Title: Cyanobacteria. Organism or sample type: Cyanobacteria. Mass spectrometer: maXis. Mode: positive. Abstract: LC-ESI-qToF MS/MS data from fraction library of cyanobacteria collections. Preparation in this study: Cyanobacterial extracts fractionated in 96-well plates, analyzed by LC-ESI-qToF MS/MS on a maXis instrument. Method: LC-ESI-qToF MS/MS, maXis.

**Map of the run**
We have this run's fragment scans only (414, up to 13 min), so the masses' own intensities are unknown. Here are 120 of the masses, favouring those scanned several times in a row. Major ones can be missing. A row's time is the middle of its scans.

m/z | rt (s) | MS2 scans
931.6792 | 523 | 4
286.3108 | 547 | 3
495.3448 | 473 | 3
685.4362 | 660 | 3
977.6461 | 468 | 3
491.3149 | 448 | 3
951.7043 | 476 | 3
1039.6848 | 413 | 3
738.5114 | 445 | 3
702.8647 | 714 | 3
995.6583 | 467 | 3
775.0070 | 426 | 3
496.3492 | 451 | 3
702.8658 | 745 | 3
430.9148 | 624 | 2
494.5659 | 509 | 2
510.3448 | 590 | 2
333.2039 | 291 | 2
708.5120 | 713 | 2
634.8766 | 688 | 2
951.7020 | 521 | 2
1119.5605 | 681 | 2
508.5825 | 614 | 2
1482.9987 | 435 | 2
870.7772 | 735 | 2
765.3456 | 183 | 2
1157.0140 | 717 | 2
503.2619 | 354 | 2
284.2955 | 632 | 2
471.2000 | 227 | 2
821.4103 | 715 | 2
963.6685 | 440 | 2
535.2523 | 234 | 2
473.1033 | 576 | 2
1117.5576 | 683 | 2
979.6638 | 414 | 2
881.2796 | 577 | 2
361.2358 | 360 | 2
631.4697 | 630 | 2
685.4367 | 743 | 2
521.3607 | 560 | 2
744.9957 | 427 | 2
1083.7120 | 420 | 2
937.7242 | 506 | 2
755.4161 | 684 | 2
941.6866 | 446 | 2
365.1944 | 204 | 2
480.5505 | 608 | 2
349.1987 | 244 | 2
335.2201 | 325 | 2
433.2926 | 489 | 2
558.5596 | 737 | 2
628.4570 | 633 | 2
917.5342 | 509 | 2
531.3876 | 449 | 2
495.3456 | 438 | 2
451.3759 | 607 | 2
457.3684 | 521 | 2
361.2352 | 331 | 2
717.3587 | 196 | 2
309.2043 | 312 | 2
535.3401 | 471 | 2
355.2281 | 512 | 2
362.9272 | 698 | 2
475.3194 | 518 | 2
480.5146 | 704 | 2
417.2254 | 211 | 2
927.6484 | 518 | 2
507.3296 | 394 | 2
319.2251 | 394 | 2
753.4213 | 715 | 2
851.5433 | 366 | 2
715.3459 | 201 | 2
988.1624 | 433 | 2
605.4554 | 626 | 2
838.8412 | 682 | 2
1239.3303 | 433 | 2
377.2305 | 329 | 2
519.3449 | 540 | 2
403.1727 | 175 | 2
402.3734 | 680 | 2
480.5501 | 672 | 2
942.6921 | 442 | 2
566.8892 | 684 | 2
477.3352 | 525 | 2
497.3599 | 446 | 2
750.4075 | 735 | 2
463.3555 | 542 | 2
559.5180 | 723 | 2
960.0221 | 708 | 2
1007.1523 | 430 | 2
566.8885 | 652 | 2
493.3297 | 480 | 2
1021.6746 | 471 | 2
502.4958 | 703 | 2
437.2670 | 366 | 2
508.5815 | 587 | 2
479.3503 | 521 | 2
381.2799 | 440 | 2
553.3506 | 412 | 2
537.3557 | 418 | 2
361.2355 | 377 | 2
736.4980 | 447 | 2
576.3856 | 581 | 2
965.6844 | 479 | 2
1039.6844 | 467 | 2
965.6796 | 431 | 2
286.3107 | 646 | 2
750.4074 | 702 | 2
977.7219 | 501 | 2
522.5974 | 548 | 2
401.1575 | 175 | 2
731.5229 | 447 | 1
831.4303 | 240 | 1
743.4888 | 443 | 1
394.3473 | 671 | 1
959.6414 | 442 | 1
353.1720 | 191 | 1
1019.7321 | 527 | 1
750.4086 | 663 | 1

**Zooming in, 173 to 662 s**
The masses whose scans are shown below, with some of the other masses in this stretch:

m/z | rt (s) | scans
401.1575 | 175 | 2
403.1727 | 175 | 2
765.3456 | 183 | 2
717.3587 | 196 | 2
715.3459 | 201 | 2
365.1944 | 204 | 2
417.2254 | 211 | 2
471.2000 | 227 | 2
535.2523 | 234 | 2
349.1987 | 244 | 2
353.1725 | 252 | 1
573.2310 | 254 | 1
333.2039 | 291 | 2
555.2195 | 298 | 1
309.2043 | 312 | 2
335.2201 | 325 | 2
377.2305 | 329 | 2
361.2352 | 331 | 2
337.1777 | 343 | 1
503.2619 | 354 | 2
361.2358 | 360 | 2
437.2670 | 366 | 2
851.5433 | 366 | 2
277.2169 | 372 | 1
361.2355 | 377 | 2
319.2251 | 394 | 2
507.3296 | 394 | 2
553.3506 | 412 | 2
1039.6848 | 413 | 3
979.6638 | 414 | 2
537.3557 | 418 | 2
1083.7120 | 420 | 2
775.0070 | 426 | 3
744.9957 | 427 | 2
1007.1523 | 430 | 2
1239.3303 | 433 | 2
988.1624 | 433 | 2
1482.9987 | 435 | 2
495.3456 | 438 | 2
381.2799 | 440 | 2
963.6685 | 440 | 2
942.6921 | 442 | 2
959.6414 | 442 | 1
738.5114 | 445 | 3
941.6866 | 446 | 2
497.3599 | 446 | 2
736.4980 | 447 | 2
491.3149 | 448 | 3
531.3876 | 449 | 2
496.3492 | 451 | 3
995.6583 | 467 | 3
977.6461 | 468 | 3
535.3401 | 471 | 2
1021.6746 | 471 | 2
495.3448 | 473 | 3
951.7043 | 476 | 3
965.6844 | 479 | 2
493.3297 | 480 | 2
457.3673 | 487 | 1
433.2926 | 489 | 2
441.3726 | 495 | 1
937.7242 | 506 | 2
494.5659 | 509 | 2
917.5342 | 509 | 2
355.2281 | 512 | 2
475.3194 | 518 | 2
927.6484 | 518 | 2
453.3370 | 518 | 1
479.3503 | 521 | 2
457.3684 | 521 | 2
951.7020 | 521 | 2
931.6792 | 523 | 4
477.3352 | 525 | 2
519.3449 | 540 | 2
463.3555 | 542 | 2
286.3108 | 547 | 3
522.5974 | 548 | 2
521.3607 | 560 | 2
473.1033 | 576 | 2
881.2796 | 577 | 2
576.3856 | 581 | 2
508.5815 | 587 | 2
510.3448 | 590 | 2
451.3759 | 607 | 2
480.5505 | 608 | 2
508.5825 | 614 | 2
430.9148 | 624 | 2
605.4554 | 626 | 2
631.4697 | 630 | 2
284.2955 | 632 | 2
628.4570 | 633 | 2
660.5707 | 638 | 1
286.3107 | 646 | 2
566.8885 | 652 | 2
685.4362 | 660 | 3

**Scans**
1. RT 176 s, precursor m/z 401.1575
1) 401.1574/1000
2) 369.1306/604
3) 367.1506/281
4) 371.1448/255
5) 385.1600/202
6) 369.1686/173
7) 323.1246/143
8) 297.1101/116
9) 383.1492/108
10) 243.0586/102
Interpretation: Tentative composition C20H26NaO7+.
Peak assignments: m/z 401.1574 C20H26NaO7+ precursor | m/z 383.1492 C20H24NaO6+ | m/z 371.1448 C19H24NaO6+ | m/z 369.1306 C19H22NaO6+

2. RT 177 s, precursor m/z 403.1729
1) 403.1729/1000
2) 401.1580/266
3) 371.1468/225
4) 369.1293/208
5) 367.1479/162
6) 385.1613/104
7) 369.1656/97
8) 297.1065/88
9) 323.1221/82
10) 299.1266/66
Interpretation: Tentative composition C20H28NaO7+.
Peak assignments: m/z 403.1729 C20H28NaO7+ precursor | m/z 385.1613 C20H26NaO6+ | m/z 371.1468 C19H24NaO6+ | m/z 297.1065 C16H18NaO4+

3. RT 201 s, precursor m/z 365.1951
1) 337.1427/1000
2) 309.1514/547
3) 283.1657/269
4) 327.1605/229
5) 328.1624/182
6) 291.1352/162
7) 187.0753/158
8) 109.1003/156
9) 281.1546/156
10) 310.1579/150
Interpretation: Tentative composition C18H30NaO6+. A better scan would help confirm this. Much of the strong signal is not assigned to this ion.

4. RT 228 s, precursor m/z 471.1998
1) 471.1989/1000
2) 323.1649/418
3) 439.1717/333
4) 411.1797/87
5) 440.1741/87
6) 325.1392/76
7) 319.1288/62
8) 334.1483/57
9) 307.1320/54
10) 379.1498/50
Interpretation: Tentative composition C24H32NaO8+.
Peak assignments: m/z 471.1989 C24H32NaO8+ precursor | m/z 439.1717 C23H28NaO7+ | m/z 325.1392 C18H22NaO4+ | m/z 319.1288 C19H20NaO3+ | m/z 307.1320 C18H20NaO3+

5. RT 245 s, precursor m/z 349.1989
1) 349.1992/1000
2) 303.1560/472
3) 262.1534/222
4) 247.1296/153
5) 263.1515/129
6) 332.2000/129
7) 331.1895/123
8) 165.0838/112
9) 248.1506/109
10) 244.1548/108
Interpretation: Tentative composition C18H30NaO5+. This ion alone may not settle the call.

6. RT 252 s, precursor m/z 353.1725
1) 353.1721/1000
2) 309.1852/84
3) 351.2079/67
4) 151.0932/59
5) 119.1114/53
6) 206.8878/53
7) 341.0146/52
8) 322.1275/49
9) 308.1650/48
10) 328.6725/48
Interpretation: Tentative composition C20H26NaO4+. This ion alone may not settle the call.

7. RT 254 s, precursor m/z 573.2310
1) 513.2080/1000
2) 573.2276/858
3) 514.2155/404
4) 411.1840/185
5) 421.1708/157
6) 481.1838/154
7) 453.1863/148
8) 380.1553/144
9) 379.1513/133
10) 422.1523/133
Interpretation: Tentative composition C28H38NaO11+.
Peak assignments: m/z 573.2276 C28H38NaO11+ precursor | m/z 513.2080 C26H34NaO9+ | m/z 379.1513 C21H24NaO5+

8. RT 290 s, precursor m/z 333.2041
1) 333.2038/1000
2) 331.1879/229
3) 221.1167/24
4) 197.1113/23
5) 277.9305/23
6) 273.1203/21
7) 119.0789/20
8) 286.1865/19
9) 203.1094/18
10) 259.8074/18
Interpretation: Ion formula C18H30NaO4+; adduct and structure open. A better scan would help confirm this.

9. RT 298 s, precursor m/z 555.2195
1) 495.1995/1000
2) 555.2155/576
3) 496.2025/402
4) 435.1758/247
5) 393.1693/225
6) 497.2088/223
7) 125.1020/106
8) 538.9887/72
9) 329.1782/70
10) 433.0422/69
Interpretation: Tentative composition C28H36NaO10+.
Peak assignments: m/z 555.2155 C28H36NaO10+ precursor | m/z 497.2088 C26H34NaO8+ | m/z 495.1995 C26H32NaO8+

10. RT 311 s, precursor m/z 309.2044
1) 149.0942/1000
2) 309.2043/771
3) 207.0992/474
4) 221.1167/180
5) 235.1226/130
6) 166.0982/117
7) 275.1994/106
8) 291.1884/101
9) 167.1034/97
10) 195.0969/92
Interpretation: Likely formula C16H30O4 ([M+Na]+, ion C16H30NaO4+). A better scan would help confirm this.
Peak assignments: m/z 309.2043 C16H30NaO4+ precursor | m/z 221.1167 C11H18NaO3+ | m/z 207.0992 C10H16NaO3+ | m/z 195.0969 C9H16NaO3+ | m/z 167.1034 C8H16NaO2+

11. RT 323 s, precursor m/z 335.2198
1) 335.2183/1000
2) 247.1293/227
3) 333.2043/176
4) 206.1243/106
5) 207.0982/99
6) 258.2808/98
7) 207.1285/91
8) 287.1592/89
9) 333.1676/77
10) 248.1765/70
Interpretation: Tentative composition C20H31O4+. A better scan would help confirm this.

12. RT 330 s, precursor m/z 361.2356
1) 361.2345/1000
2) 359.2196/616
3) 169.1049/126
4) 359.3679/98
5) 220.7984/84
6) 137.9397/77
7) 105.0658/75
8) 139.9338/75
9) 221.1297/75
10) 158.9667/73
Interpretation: Tentative composition C22H33O4+. A better scan would help confirm this.

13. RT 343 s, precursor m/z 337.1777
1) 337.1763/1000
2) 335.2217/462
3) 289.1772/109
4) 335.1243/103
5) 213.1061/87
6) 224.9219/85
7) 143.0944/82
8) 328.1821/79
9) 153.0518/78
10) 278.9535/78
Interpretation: Tentative composition C20H26NaO3+. This ion alone may not settle the call.

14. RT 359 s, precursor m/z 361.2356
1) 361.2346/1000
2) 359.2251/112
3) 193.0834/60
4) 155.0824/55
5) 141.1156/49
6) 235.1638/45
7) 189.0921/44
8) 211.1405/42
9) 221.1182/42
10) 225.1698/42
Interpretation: Tentative composition C22H33O4+. A better scan would help confirm this.

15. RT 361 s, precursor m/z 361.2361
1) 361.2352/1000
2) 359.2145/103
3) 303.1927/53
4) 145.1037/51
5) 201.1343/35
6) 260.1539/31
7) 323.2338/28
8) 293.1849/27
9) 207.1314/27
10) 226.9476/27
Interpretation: Tentative composition C22H33O4+. A better scan would help confirm this.

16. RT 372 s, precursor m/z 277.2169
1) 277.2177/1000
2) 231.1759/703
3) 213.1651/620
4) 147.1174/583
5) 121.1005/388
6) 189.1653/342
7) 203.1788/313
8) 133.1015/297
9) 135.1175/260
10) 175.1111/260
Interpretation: Ion formula C18H29O2+; adduct and structure open. Likely class: Fatty Acyls.
Peak assignments: m/z 277.2177 C18H29O2+ precursor | m/z 231.1759 C16H23O+ | m/z 213.1651 C16H21+ | m/z 203.1788 C15H23+ | m/z 189.1653 C14H21+ | m/z 175.1111 C12H15O+ | m/z 147.1174 C11H15+ | m/z 135.1175 C10H15+ | m/z 133.1015 C10H13+ | m/z 121.1005 C9H13+

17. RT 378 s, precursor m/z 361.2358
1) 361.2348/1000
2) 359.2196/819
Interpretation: Tentative composition C22H33O4+. A better scan would help confirm this.

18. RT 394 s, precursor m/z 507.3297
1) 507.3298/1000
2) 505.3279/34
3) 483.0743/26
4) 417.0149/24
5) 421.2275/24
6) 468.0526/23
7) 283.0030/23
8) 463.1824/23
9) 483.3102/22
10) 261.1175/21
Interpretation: Tentative composition C29H47O7+. A better scan would help confirm this.

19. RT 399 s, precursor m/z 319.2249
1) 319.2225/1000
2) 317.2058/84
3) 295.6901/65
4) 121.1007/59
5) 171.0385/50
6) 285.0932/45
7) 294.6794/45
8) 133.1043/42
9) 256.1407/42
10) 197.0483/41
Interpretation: Tentative composition C20H31O3+. A better scan would help confirm this.

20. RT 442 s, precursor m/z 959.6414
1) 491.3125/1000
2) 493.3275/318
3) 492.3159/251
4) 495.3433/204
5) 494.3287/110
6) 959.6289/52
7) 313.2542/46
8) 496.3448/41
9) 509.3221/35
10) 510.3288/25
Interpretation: Tentative composition C60H88NaO8+.
Peak assignments: m/z 959.6289 C60H88NaO8+ precursor | m/z 313.2542 C22H33O+

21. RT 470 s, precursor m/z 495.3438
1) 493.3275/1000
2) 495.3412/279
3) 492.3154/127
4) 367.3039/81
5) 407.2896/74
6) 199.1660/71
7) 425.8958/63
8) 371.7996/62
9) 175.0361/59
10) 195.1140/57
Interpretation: Tentative composition C30H48NaO4+.

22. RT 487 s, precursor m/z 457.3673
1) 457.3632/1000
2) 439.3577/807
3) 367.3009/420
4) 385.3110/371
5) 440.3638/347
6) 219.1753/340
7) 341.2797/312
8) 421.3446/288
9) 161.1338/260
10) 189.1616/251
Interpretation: Ion formula C30H49O3+; adduct and structure open.
Peak assignments: m/z 457.3632 C30H49O3+ precursor | m/z 439.3577 C30H47O2+ | m/z 421.3446 C30H45O+ | m/z 385.3110 C26H41O2+ | m/z 367.3009 C26H39O+ | m/z 341.2797 C24H37O+ | m/z 219.1753 C15H23O+ | m/z 189.1616 C14H21+ | m/z 161.1338 C12H17+
Structure candidates for C30H48O3 [M+H]+, most likely first: 30% CC(CC(O)C1OC1(C)C)C1=C2CCC3C4(C)CCC(=O)C(C)(C)C4CCC3(C)C2(C)CC1 | 17% niloticin, CC(CC(O)C1OC1(C)C)C1CCC2(C)C3=CCC4C(C)(C)C(=O)CCC4(C)C3CCC12C | 53% none of these

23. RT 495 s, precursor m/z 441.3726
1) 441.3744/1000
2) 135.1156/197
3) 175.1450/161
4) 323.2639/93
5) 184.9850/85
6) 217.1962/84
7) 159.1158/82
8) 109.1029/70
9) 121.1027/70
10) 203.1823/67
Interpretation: Tentative composition C30H49O2+.

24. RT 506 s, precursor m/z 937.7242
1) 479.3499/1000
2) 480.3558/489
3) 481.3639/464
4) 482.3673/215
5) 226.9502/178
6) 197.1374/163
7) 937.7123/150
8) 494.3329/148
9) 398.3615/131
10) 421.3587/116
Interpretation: Tentative composition C60H96NaO6+. What was isolated is the M+2 isotope of that ion.

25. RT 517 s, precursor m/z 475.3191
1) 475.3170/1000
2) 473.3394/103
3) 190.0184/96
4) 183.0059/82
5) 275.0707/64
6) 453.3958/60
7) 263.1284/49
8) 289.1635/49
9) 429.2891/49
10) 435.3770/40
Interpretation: Tentative composition C30H44NaO3+. This ion alone may not settle the call.

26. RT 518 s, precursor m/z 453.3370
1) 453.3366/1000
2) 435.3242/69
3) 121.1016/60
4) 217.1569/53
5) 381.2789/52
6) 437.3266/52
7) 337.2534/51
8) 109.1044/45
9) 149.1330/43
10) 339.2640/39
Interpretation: Tentative composition C30H45O3+.
Peak assignments: m/z 453.3366 C30H45O3+ precursor | m/z 435.3242 C30H43O2+ | m/z 381.2789 C26H37O2+ | m/z 339.2640 C24H35O+ | m/z 337.2534 C24H33O+ | m/z 217.1569 C15H21O+ | m/z 149.1330 C11H17+ | m/z 121.1016 C9H13+

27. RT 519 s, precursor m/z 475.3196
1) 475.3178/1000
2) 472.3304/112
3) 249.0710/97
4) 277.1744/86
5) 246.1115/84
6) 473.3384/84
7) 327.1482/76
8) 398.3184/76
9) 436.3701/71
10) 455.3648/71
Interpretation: Tentative composition C30H44NaO3+. This ion alone may not settle the call.

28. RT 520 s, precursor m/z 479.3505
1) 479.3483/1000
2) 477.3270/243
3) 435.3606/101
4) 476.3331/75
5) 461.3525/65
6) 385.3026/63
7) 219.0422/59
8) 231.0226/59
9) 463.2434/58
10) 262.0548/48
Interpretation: Tentative composition C30H48NaO3+.

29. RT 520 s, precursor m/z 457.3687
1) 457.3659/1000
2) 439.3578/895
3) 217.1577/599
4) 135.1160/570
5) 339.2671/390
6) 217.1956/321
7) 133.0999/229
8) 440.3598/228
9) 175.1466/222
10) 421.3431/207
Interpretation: Ion formula C30H49O3+; adduct and structure open.
Peak assignments: m/z 457.3659 C30H49O3+ precursor | m/z 439.3578 C30H47O2+ | m/z 421.3431 C30H45O+ | m/z 339.2671 C24H35O+ | m/z 217.1956 C16H25+ | m/z 217.1577 C15H21O+ | m/z 175.1466 C13H19+ | m/z 135.1160 C10H15+ | m/z 133.0999 C10H13+

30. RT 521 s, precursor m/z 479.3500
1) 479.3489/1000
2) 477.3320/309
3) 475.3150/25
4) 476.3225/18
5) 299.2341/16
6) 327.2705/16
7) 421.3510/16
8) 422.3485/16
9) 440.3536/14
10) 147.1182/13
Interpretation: Ion formula C30H48NaO3+; adduct and structure open. This ion alone may not settle the call.

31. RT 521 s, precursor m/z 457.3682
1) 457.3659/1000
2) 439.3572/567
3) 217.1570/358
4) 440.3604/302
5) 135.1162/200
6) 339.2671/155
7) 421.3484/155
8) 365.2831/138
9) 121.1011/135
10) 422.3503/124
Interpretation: Ion formula C30H49O3+; adduct and structure open.
Peak assignments: m/z 457.3659 C30H49O3+ precursor | m/z 439.3572 C30H47O2+ | m/z 421.3484 C30H45O+ | m/z 339.2671 C24H35O+ | m/z 217.1570 C15H21O+ | m/z 135.1162 C10H15+ | m/z 121.1011 C9H13+

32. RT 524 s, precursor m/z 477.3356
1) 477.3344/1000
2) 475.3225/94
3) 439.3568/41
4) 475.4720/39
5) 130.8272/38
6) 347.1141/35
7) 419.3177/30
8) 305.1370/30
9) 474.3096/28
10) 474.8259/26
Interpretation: Tentative composition C30H46NaO3+. This ion alone may not settle the call.

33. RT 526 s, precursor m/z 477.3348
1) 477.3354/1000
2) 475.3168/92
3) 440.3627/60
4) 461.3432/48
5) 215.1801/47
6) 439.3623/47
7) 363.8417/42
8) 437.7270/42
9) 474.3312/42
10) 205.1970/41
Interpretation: Tentative composition C30H46NaO3+. This ion alone may not settle the call.

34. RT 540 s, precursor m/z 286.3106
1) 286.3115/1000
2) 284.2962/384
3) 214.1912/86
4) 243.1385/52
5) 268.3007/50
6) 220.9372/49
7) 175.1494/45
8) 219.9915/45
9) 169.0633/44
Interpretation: Ion formula C18H40NO+; adduct and structure open. A better scan would help confirm this.

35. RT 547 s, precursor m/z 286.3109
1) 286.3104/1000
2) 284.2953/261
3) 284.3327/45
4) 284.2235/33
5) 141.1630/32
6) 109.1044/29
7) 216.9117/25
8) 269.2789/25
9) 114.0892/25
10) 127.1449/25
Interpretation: Tentative composition C18H40NO+. A better scan would help confirm this.

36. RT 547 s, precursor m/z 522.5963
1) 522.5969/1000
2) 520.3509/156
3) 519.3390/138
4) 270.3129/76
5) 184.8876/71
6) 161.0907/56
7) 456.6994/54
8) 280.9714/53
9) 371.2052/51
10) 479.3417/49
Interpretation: Tentative composition C36H76N+. A better scan would help confirm this.

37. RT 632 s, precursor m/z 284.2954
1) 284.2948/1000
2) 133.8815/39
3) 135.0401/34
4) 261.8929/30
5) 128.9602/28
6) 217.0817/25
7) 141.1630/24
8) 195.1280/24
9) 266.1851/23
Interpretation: Tentative composition C18H38NO+.

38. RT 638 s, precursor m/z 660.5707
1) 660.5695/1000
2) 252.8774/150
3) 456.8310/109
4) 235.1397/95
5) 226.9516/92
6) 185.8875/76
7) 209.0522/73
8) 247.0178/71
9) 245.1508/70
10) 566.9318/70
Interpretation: Tentative composition C40H79KNO3+. This ion alone may not settle the call.

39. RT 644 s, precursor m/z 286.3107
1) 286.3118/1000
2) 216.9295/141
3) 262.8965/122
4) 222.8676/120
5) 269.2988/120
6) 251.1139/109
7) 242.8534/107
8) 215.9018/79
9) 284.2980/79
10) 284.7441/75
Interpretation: Ion formula C18H40NO+; adduct and structure open. A better scan would help confirm this.

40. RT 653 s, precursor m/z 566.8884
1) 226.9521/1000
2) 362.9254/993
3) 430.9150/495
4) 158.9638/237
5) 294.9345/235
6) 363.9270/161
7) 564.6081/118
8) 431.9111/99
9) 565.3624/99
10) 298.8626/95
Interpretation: Likely salt cluster ion.

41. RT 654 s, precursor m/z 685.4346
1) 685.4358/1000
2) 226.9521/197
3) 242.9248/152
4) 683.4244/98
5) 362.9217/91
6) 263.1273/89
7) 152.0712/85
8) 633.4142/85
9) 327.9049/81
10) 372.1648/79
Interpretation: Ion formula C42H63NaO4P+; adduct and structure open. This ion alone may not settle the call.

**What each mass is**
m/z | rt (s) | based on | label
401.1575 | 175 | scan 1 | tentatively C20H26NaO7+
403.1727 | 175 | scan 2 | tentatively C20H28NaO7+
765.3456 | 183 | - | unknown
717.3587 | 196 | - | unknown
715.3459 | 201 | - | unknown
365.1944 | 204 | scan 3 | tentatively C18H30NaO6+ (the spectrum may be mixed)
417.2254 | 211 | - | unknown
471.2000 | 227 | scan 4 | tentatively C24H32NaO8+
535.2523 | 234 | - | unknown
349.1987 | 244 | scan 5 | tentatively C18H30NaO5+
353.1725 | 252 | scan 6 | tentatively C20H26NaO4+
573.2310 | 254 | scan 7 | tentatively C28H38NaO11+
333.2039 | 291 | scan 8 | probably C18H30NaO4+
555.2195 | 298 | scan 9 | tentatively C28H36NaO10+
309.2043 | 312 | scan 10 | probably C16H30O4 [M+Na]+
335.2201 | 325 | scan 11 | tentatively C20H31O4+
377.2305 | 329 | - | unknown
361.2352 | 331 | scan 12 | tentatively C22H33O4+
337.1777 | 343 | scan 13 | tentatively C20H26NaO3+
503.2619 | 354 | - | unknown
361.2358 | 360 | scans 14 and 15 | tentatively C22H33O4+
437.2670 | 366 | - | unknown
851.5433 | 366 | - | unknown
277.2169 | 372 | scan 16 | C18H29O2+
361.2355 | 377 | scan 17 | tentatively C22H33O4+
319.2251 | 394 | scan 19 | tentatively C20H31O3+
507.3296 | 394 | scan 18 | tentatively C29H47O7+
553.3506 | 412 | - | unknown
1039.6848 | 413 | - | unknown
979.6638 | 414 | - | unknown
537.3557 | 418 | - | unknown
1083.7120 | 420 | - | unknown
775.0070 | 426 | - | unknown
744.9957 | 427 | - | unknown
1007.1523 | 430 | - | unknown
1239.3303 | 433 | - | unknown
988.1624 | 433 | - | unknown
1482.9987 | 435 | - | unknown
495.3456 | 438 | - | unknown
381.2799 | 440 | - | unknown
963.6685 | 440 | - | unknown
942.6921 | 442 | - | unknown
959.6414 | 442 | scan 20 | tentatively C60H88NaO8+
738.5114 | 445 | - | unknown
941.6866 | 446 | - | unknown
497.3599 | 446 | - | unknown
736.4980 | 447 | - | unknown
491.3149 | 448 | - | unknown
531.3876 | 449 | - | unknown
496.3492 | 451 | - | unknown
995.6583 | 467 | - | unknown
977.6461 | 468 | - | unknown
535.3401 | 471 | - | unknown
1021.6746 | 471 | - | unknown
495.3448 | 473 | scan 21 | tentatively C30H48NaO4+
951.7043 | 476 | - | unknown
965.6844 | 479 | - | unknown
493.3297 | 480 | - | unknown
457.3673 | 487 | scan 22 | C30H49O3+
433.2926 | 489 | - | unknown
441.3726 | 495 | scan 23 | tentatively C30H49O2+
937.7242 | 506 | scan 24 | perhaps an isotope peak of C60H96NaO6+
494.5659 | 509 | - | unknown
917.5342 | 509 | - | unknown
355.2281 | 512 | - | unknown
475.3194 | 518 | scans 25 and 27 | tentatively C30H44NaO3+
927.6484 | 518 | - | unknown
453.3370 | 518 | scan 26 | tentatively C30H45O3+
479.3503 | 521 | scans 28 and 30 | tentatively C30H48NaO3+
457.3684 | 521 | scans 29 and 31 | C30H49O3+
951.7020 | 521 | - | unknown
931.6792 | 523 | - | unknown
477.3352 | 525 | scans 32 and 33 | tentatively C30H46NaO3+
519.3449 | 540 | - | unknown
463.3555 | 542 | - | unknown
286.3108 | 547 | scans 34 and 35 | probably C18H40NO+
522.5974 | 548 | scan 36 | tentatively C36H76N+
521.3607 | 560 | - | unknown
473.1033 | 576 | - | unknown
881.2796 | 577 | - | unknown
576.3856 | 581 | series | probably a PEG-type polymer or detergent, in a series 44.026 Da apart in neutral mass
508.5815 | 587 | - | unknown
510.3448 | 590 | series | probably a PEG-type polymer or detergent, in a series 44.026 Da apart in neutral mass
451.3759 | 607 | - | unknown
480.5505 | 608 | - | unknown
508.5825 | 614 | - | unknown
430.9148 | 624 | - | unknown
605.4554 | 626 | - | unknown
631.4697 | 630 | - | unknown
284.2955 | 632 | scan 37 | tentatively C18H38NO+
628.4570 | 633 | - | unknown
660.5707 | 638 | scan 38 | tentatively C40H79KNO3+
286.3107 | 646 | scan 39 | probably C18H40NO+
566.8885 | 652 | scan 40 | probably a salt cluster ion
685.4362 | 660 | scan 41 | probably C42H63NaO4P+